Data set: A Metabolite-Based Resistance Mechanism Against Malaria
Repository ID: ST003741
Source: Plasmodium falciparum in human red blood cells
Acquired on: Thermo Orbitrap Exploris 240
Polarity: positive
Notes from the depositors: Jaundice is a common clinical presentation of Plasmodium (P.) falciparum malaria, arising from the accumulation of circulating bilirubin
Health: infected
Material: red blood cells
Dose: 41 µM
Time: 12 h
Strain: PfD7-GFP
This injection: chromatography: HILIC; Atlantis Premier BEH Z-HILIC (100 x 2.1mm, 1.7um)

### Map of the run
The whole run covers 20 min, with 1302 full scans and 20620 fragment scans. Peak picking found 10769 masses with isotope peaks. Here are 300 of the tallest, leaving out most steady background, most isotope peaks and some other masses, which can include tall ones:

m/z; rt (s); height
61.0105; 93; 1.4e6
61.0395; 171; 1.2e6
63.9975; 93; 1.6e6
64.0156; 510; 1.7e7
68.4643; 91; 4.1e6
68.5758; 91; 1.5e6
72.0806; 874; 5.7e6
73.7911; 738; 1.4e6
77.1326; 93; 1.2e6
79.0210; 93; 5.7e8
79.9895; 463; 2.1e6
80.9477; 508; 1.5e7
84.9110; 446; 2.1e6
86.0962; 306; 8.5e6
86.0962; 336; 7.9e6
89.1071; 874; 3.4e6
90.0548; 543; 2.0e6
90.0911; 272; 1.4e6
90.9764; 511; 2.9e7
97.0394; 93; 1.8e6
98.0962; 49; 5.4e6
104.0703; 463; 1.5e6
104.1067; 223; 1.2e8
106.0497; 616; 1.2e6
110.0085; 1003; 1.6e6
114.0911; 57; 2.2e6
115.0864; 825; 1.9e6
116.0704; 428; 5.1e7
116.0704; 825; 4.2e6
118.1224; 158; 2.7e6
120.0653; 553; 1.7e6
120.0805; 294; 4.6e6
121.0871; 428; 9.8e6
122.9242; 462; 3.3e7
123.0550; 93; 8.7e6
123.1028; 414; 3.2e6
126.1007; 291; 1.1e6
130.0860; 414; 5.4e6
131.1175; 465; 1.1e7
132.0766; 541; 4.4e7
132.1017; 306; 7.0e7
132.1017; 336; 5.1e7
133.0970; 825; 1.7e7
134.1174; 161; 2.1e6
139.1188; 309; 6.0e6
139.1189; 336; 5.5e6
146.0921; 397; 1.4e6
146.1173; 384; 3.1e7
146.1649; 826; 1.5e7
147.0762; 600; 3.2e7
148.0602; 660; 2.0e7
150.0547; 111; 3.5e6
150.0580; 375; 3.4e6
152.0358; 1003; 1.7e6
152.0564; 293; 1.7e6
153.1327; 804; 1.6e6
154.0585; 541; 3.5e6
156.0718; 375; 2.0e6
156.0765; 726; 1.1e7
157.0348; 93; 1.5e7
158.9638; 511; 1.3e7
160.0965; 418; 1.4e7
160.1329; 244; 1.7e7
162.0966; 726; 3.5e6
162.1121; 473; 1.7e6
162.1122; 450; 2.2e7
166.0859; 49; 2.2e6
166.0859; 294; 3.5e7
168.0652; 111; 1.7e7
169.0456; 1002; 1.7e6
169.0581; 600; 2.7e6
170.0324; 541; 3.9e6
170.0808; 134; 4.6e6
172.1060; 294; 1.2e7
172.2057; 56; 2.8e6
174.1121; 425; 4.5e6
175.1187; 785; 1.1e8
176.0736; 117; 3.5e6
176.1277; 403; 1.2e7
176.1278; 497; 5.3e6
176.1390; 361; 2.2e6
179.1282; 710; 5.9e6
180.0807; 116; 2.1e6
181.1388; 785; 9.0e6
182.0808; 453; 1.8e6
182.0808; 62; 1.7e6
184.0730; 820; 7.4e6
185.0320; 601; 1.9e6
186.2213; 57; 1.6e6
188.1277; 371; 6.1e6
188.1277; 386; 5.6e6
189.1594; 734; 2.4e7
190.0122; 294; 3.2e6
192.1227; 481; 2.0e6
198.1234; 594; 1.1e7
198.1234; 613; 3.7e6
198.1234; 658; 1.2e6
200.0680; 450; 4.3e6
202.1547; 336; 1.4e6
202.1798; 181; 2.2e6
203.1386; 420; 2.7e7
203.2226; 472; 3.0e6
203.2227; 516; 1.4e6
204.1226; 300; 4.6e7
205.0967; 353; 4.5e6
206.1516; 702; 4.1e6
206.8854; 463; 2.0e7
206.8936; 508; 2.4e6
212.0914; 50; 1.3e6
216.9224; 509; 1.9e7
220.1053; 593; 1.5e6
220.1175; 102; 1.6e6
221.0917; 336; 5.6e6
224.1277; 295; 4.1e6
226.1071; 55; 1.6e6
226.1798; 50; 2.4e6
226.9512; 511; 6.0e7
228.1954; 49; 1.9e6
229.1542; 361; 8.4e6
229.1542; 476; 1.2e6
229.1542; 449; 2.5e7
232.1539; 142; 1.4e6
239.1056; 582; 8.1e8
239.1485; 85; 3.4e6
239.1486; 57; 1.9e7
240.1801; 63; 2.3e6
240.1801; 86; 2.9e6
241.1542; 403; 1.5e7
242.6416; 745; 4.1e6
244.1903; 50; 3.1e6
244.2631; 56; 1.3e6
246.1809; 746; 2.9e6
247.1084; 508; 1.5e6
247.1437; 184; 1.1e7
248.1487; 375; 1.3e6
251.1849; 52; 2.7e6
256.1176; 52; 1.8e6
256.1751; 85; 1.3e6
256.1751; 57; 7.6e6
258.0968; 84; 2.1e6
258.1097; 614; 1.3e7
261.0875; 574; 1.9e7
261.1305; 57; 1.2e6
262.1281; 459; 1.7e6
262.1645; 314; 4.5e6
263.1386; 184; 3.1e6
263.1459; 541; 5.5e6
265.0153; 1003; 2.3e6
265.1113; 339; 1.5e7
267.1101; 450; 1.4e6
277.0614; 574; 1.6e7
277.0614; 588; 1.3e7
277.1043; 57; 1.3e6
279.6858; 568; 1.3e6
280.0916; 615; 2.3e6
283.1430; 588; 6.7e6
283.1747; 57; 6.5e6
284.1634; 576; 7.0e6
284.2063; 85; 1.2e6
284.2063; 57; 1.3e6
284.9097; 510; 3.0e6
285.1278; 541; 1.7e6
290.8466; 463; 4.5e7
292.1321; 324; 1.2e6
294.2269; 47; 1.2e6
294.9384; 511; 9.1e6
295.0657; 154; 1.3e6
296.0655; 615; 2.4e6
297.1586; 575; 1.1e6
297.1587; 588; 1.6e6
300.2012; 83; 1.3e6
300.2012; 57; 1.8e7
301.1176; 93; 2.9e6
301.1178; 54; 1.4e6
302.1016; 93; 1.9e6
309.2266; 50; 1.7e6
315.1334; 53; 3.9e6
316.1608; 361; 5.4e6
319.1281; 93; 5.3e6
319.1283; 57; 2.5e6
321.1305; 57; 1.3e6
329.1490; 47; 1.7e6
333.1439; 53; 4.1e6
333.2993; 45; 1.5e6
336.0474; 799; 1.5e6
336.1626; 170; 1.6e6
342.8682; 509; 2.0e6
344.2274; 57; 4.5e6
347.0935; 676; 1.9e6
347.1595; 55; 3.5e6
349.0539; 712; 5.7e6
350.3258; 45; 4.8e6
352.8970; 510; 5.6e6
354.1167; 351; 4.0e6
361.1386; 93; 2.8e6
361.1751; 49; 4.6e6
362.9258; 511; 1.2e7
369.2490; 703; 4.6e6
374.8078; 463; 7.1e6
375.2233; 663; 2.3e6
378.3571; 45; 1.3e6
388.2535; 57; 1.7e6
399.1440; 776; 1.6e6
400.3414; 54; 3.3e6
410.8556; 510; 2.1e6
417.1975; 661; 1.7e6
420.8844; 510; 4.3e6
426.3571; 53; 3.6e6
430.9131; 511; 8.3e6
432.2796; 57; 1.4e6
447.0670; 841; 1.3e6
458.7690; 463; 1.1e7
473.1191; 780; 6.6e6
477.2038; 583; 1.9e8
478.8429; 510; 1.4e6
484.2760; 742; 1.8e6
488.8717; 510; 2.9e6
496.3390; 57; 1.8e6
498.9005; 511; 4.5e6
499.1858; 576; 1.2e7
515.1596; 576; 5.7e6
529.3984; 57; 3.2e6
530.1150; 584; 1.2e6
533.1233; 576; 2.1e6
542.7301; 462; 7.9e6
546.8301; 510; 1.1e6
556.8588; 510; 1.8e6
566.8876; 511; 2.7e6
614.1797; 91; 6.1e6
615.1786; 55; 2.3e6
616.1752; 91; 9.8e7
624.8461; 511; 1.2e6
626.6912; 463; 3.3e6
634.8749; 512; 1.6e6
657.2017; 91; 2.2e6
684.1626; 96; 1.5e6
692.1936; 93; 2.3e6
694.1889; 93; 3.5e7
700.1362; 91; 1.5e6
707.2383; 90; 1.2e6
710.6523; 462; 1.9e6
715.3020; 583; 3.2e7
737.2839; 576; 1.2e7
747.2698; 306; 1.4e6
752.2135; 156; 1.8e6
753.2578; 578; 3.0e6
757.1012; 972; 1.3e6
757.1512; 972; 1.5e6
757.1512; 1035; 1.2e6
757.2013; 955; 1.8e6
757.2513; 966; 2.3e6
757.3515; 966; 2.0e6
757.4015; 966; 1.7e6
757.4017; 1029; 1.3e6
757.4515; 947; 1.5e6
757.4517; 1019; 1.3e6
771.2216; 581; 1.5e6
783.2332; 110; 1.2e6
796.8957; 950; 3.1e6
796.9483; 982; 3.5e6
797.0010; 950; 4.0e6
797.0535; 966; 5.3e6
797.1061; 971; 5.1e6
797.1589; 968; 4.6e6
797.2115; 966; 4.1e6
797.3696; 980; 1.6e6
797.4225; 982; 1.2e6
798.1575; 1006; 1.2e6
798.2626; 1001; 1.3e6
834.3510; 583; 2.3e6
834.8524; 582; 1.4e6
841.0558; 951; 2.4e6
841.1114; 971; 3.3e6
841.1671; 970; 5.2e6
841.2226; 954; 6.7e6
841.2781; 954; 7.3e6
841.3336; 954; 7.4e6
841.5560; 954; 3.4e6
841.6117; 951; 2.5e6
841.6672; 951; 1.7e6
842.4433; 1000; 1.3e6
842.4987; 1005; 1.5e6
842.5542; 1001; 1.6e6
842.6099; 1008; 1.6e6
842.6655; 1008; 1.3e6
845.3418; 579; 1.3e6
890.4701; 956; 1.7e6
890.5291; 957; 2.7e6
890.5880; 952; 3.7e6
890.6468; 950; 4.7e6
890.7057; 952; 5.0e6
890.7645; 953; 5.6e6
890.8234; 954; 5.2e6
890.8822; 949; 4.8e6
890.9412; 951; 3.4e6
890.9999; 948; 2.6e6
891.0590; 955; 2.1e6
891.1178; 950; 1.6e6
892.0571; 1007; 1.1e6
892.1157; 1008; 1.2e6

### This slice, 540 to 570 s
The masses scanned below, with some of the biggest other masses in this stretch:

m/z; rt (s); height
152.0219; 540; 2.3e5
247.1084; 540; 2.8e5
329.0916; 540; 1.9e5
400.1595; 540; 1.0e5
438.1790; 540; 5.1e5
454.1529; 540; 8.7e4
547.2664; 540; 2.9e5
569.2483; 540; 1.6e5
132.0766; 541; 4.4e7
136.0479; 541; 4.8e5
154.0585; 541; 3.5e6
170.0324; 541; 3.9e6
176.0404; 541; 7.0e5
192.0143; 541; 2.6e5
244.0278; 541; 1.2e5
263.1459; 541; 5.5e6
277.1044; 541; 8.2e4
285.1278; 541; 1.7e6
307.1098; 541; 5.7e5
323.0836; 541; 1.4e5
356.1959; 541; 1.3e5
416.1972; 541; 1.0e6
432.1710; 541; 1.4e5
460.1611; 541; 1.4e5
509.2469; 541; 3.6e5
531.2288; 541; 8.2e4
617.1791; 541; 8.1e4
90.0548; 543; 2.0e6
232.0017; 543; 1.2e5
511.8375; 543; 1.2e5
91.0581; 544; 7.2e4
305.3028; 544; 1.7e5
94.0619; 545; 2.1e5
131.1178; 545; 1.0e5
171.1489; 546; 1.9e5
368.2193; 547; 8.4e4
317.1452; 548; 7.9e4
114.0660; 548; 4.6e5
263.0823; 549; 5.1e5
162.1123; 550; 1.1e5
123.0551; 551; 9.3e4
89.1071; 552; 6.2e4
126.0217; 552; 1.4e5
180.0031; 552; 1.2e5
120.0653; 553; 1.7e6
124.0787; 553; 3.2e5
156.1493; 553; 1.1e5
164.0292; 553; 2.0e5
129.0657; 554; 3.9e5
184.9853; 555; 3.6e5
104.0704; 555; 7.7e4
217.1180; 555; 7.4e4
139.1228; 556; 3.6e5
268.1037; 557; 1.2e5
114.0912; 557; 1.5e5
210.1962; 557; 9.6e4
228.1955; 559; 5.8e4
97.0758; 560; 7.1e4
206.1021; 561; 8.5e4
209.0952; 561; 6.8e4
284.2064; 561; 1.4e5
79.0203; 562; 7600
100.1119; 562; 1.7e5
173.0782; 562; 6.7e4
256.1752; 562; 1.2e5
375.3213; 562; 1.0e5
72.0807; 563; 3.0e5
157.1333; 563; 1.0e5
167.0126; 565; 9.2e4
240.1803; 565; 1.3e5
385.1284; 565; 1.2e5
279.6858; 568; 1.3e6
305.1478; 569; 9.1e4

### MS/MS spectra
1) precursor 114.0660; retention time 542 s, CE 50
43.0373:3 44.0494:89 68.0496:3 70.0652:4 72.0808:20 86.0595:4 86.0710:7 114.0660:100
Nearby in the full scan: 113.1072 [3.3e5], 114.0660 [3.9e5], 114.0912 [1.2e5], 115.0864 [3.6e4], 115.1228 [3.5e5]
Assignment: Likely Creatinine, CN1CC(=O)NC1=N (C4H7N3O, [M+H]+). Estimated probability 0.87.
Annotated peaks: 114.0660 precursor | 86.0710 C3H8N3+ | 44.0494 C2H6N+
Ranked candidates for C4H7N3O [M+H]+: 0.87 Creatinine, CN1CC(=O)NC1=N | 0.13 none of these

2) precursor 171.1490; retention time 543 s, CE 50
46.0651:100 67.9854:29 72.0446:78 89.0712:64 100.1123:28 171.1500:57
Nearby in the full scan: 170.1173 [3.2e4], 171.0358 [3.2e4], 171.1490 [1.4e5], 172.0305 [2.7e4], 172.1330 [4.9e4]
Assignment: Likely formula C9H18N2O ([M+H]+, ion C9H19N2O+). Estimated probability 0.84.
Annotated peaks: 171.1500 precursor | 100.1123 C6H14N+ | 89.0712 C3H9N2O+ | 72.0446 C3H6NO+ | 46.0651 C2H8N+
Ranked candidates for C9H18N2O [M+H]+: 0.15 1-Cyclohexyl-3-ethylurea, CCNC(=O)NC1CCCCC1 | 0.06 3-Cyclohexyl-1,1-dimethylurea, CN(C)C(=O)NC1CCCCC1 | 0.79 none of these

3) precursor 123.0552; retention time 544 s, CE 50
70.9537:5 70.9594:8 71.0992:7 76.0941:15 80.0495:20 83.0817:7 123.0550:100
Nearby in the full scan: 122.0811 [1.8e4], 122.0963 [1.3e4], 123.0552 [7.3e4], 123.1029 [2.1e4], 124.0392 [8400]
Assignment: Tentatively Nicotinamide, NC(=O)c1cccnc1 (C6H6N2O, [M+H]+).

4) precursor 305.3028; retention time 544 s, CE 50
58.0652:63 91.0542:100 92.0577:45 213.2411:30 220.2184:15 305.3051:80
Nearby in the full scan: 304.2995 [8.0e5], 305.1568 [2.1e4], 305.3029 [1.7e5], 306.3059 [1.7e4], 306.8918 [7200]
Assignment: [M]+ of C21H38N: Benzododecinium, CCCCCCCCCCCC[N+](C)(C)Cc1ccccc1, or an isomer much like it. The selected precursor is its M+1 isotope peak. Estimated probability 0.90.

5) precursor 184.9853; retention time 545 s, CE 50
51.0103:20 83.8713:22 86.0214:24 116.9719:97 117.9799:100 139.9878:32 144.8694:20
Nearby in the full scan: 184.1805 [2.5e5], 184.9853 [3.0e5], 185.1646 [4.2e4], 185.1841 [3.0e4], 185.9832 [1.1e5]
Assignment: Reads as inorganic or metal-containing ion. Estimated probability 0.65.

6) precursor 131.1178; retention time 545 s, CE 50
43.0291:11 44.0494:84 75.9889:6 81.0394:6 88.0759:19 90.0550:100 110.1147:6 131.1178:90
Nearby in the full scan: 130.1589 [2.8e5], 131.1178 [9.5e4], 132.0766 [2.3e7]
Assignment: The ion is C6H15N2O+. Estimated probability 0.98.
Annotated peaks: 131.1178 precursor | 88.0759 C4H10NO+ | 44.0494 C2H6N+

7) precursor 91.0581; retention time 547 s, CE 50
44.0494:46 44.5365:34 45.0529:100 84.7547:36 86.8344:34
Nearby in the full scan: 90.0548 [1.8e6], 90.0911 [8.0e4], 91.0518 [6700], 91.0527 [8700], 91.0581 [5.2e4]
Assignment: The ion is C3H8NO2+. The selected precursor is its M+1 isotope peak. The spectrum may be mixed.

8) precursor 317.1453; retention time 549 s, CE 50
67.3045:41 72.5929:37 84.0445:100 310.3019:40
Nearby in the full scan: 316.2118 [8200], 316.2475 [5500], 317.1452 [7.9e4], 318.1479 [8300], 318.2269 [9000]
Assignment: The ion is C12H21N4O6+. A better scan would help confirm this. Much of the strong signal is not assigned to this ion.

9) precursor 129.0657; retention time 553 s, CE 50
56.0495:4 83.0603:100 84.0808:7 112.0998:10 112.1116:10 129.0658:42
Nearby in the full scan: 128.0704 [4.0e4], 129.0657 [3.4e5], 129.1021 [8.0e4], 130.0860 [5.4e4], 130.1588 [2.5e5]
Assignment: Likely formula C5H8N2O2 ([M+H]+, ion C5H9N2O2+). Estimated probability 0.89. Likely class: Carboxylic acids and derivatives. A better scan would help confirm this.
Annotated peaks: 129.0658 precursor | 83.0603 C4H7N2+

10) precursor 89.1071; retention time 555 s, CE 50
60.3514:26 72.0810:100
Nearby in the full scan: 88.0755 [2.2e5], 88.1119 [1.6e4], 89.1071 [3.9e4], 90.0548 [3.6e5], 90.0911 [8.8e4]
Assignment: Likely Putrescine, NCCCCN (C4H12N2, [M+H]+). A better scan would help confirm this. Estimated probability 0.89.
Annotated peaks: 72.0810 C4H10N+
Ranked candidates for C4H12N2 [M+H]+: 0.89 Putrescine, NCCCCN | 0.11 none of these

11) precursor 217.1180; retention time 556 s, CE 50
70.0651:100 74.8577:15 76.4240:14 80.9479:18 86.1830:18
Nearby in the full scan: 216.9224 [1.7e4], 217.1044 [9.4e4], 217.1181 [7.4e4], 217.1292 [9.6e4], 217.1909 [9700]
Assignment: The ion is C9H17N2O4+. Estimated probability 0.99. The spectrum may be mixed.
Annotated peaks: 70.0651 C4H8N+
Ranked candidates for C9H16N2O4 [M+H]+: 0.11 2,5-Bis(acetylamino)pentanoic acid, CC(=O)NCCCC(NC(C)=O)C(=O)O | 0.04 prolylthreonine, CC(O)C(NC(=O)C1CCCN1)C(=O)O | 0.85 none of these

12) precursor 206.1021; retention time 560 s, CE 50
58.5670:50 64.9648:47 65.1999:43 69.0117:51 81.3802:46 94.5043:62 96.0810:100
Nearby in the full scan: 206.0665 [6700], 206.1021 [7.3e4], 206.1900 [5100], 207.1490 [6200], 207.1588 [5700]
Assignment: Tentative composition C8H16NO5+. Much of the strong signal is not assigned to this ion.

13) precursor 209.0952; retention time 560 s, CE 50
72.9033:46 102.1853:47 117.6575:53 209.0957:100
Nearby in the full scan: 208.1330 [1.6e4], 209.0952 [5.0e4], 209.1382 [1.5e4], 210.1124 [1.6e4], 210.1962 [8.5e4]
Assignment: Tentative composition C7H17N2O3S+. A better scan would help confirm this. Much of the strong signal is not assigned to this ion.

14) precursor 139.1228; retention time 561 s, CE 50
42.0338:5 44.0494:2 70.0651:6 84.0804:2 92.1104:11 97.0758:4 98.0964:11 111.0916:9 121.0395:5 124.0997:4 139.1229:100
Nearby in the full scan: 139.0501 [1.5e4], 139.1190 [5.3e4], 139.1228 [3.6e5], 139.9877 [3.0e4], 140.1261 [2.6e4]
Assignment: The ion is C8H15N2+. Estimated probability 1.00.
Annotated peaks: 139.1229 precursor | 111.0916 C6H11N2+ | 98.0964 C6H12N+ | 97.0758 C5H9N2+ | 84.0804 C5H10N+ | 70.0651 C4H8N+ | 44.0494 C2H6N+ | 42.0338 C2H4N+

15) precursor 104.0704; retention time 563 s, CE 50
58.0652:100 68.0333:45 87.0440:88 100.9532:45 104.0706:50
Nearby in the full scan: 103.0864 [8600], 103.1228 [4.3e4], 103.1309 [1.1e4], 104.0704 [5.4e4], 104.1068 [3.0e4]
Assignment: The ion is C4H10NO2+. Estimated probability 1.00.
Annotated peaks: 104.0706 precursor | 87.0440 C4H7O2+ | 58.0652 C3H8N+

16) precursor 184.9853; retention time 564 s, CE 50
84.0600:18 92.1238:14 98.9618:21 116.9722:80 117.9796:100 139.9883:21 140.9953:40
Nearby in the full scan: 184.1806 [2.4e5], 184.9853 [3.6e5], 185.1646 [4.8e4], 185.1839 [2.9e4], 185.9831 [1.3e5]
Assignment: Reads as inorganic or metal-containing ion. Estimated probability 0.80.

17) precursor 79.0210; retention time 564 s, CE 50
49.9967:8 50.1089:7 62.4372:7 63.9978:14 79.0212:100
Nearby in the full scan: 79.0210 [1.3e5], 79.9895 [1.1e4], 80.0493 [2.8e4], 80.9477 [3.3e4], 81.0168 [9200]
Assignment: The ion is C2H7OS+. A better scan would help confirm this.

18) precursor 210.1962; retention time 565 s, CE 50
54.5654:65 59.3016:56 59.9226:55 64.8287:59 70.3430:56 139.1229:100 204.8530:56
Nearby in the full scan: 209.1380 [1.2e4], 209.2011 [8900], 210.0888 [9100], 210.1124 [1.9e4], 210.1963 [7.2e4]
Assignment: The ion is C12H24N3+. A better scan would help confirm this. Much of the strong signal is not assigned to this ion.

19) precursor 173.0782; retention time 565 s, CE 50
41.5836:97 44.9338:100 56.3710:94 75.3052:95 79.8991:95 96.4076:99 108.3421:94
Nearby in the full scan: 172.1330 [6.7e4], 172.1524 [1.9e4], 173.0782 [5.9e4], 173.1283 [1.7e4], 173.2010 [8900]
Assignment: The ion is C6H14NaO4+. Another ion of the same compound would help confirm this. Much of the strong signal is not assigned to this ion.

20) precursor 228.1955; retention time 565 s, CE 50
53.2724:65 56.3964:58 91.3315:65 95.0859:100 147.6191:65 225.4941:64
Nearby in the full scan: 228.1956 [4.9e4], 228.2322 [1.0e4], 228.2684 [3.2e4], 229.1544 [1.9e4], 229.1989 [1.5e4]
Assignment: The ion is C13H26NO2+. A better scan would help confirm this. Much of the strong signal is not assigned to this ion. The spectrum may be mixed.

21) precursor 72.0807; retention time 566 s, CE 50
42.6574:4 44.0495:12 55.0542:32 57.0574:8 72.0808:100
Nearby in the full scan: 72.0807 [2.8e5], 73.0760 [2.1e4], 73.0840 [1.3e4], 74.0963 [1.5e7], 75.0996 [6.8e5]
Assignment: Likely formula C4H9N ([M+H]+, ion C4H10N+). Estimated probability 0.91.
Annotated peaks: 72.0808 precursor | 55.0542 C4H7+ | 44.0495 C2H6N+
Ranked candidates: 0.21 Pyrrolidine, C1CCNC1 as [M+H]+ | 0.05 1-amino-2-methylpropan-2-ol, CC(C)(O)CN as [M+H-H2O]+ | 0.74 none of these

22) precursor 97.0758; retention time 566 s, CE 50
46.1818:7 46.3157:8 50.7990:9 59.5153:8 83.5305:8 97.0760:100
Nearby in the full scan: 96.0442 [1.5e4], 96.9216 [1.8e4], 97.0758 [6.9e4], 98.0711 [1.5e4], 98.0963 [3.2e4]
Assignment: The ion is C5H9N2+. A better scan would help confirm this.

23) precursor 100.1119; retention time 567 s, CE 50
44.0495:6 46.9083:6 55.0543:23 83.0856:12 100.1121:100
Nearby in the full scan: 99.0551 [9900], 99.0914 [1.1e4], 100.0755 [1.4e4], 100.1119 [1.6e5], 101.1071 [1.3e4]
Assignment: Likely formula C6H13N ([M+H]+, ion C6H14N+). Estimated probability 0.83.
Annotated peaks: 100.1121 precursor | 83.0856 C6H11+ | 55.0543 C4H7+ | 44.0495 C2H6N+
Ranked candidates for C6H13N [M+H]+: 0.18 Cyclohexylamine, NC1CCCCC1 | 0.05 Hexamethyleneimine, C1CCCNCC1 | 0.77 none of these

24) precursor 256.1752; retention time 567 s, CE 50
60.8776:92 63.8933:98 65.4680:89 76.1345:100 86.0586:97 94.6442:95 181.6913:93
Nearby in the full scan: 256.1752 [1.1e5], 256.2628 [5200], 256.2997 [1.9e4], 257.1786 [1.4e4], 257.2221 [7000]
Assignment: Tentative composition C10H26NO6+. Another ion of the same compound would help confirm this. Much of the strong signal is not assigned to this ion.

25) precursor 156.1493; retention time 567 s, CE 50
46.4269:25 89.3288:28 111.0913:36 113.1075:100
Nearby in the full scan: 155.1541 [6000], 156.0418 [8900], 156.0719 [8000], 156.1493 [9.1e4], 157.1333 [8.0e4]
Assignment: The ion is C8H18N3+. Estimated probability 1.00.
Annotated peaks: 113.1075 C6H13N2+ | 111.0913 C6H11N2+

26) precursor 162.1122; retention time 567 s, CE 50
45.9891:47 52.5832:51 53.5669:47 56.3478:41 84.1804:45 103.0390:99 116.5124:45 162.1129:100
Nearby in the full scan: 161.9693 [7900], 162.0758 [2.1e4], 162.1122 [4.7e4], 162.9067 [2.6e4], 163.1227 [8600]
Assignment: The ion is C7H16NO3+. A better scan would help confirm this. Much of the strong signal is not assigned to this ion.

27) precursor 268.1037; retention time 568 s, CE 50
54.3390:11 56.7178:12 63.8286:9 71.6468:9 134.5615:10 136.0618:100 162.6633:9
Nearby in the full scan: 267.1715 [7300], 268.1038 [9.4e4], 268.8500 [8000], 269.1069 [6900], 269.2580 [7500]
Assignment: The ion is C10H14N5O4+. A better scan would help confirm this. Estimated probability 0.95.
Annotated peaks: 136.0618 C5H6N5+
Ranked candidates for C10H13N5O4 [M+H]+: 0.12 2-(hydroxymethyl)-5-(2-imino-1H-purin-9-yl)oxolane-3,4-diol, N=c1nc2c(c[nH]1)ncn2C1OC(CO)C(O)C1O | 0.04 Adenosine, Nc1ncnc2c1ncn2C1OC(CO)C(O)C1O | 0.04 2-(6-aminopurin-9-yl)oxane-3,4,5-triol, Nc1ncnc2c1ncn2C1OCC(O)C(O)C1O | 0.80 none of these

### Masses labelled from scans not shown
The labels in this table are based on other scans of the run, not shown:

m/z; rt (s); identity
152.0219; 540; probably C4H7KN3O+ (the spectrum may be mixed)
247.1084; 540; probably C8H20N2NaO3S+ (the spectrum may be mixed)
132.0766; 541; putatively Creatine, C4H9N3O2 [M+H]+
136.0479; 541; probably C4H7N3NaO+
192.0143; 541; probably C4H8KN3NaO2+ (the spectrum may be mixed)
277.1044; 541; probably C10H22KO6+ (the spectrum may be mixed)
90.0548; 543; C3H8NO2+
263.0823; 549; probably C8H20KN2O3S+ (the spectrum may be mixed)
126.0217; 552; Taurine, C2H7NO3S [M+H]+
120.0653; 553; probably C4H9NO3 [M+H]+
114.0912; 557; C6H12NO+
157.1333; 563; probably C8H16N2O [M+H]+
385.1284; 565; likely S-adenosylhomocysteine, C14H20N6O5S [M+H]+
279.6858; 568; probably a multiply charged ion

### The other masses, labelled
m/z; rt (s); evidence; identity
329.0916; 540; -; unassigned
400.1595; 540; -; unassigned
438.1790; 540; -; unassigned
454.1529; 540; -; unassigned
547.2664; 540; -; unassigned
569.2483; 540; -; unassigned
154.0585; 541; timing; probably [M+Na]+ of the molecule that gives 132.0766 (putatively Creatine)
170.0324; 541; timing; probably [M+K]+ of the molecule that gives 132.0766 (putatively Creatine)
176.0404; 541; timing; probably [M+2Na-H]+ of the molecule that gives 132.0766 (putatively Creatine)
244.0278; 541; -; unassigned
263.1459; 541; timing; probably [2M+H]+ of the molecule that gives 132.0766 (putatively Creatine)
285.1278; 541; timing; probably [2M+Na]+ of the molecule that gives 132.0766 (putatively Creatine)
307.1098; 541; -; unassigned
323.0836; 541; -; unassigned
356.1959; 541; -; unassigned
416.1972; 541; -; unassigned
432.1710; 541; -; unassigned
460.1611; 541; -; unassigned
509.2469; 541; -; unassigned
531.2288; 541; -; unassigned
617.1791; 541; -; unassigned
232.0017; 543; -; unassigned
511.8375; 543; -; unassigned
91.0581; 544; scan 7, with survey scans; probably an isotope peak of 90.0548
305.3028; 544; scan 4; perhaps an isotope peak of C21H38N+
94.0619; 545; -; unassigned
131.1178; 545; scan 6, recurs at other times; C6H15N2O+ (perhaps background, or a peak's tail)
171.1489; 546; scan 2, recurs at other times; probably C9H18N2O [M+H]+ (perhaps background, or a peak's tail)
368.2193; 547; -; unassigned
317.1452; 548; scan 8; probably C12H21N4O6+ (the spectrum may be mixed)
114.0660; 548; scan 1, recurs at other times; likely Creatinine, C4H7N3O [M+H]+ (perhaps background, or a peak's tail)
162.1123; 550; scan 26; probably C7H16NO3+ (the spectrum may be mixed)
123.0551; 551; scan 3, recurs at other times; tentatively Nicotinamide, C6H6N2O [M+H]+ (perhaps background, or a peak's tail)
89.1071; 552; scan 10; likely Putrescine, C4H12N2 [M+H]+
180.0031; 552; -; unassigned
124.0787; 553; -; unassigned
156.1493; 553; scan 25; C8H18N3+
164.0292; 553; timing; probably [M+2Na-H]+ of the molecule that gives 120.0653 (C4H9NO3)
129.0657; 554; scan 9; probably C5H8N2O2 [M+H]+
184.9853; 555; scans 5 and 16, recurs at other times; probably an inorganic or metal-containing ion (perhaps background, or a peak's tail)
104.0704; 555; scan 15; C4H10NO2+
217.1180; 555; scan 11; C9H17N2O4+ (the spectrum may be mixed)
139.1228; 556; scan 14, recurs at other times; C8H15N2+ (perhaps background, or a peak's tail)
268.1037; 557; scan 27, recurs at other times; probably C10H14N5O4+ (perhaps background, or a peak's tail)
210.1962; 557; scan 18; probably C12H24N3+ (the spectrum may be mixed)
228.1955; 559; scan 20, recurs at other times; probably C13H26NO2+ (the spectrum may be mixed) (perhaps background, or a peak's tail)
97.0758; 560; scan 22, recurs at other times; probably C5H9N2+ (perhaps background, or a peak's tail)
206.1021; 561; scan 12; tentatively C8H16NO5+ (the spectrum may be mixed)
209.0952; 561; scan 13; tentatively C7H17N2O3S+ (the spectrum may be mixed)
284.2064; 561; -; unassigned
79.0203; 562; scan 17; probably C2H7OS+
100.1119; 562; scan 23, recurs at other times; probably C6H13N [M+H]+ (perhaps background, or a peak's tail)
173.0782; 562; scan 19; probably C6H14NaO4+ (the spectrum may be mixed)
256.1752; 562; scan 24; tentatively C10H26NO6+ (the spectrum may be mixed)
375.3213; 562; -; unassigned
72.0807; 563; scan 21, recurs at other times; probably C4H9N [M+H]+ (perhaps background, or a peak's tail)
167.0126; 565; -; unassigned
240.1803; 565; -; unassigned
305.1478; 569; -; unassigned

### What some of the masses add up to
- At 541 s, 6 masses probably come from one molecule, putatively Creatine (C4H9N3O2): 132.0766 [M+H]+, 154.0585 [M+Na]+, 170.0324 [M+K]+, 176.0404 [M+2Na-H]+, 263.1459 [2M+H]+ and 285.1278 [2M+Na]+.
- At 553 s, 2 masses probably come from one molecule, C4H9NO3: 120.0653 [M+H]+ and 164.0292 [M+2Na-H]+.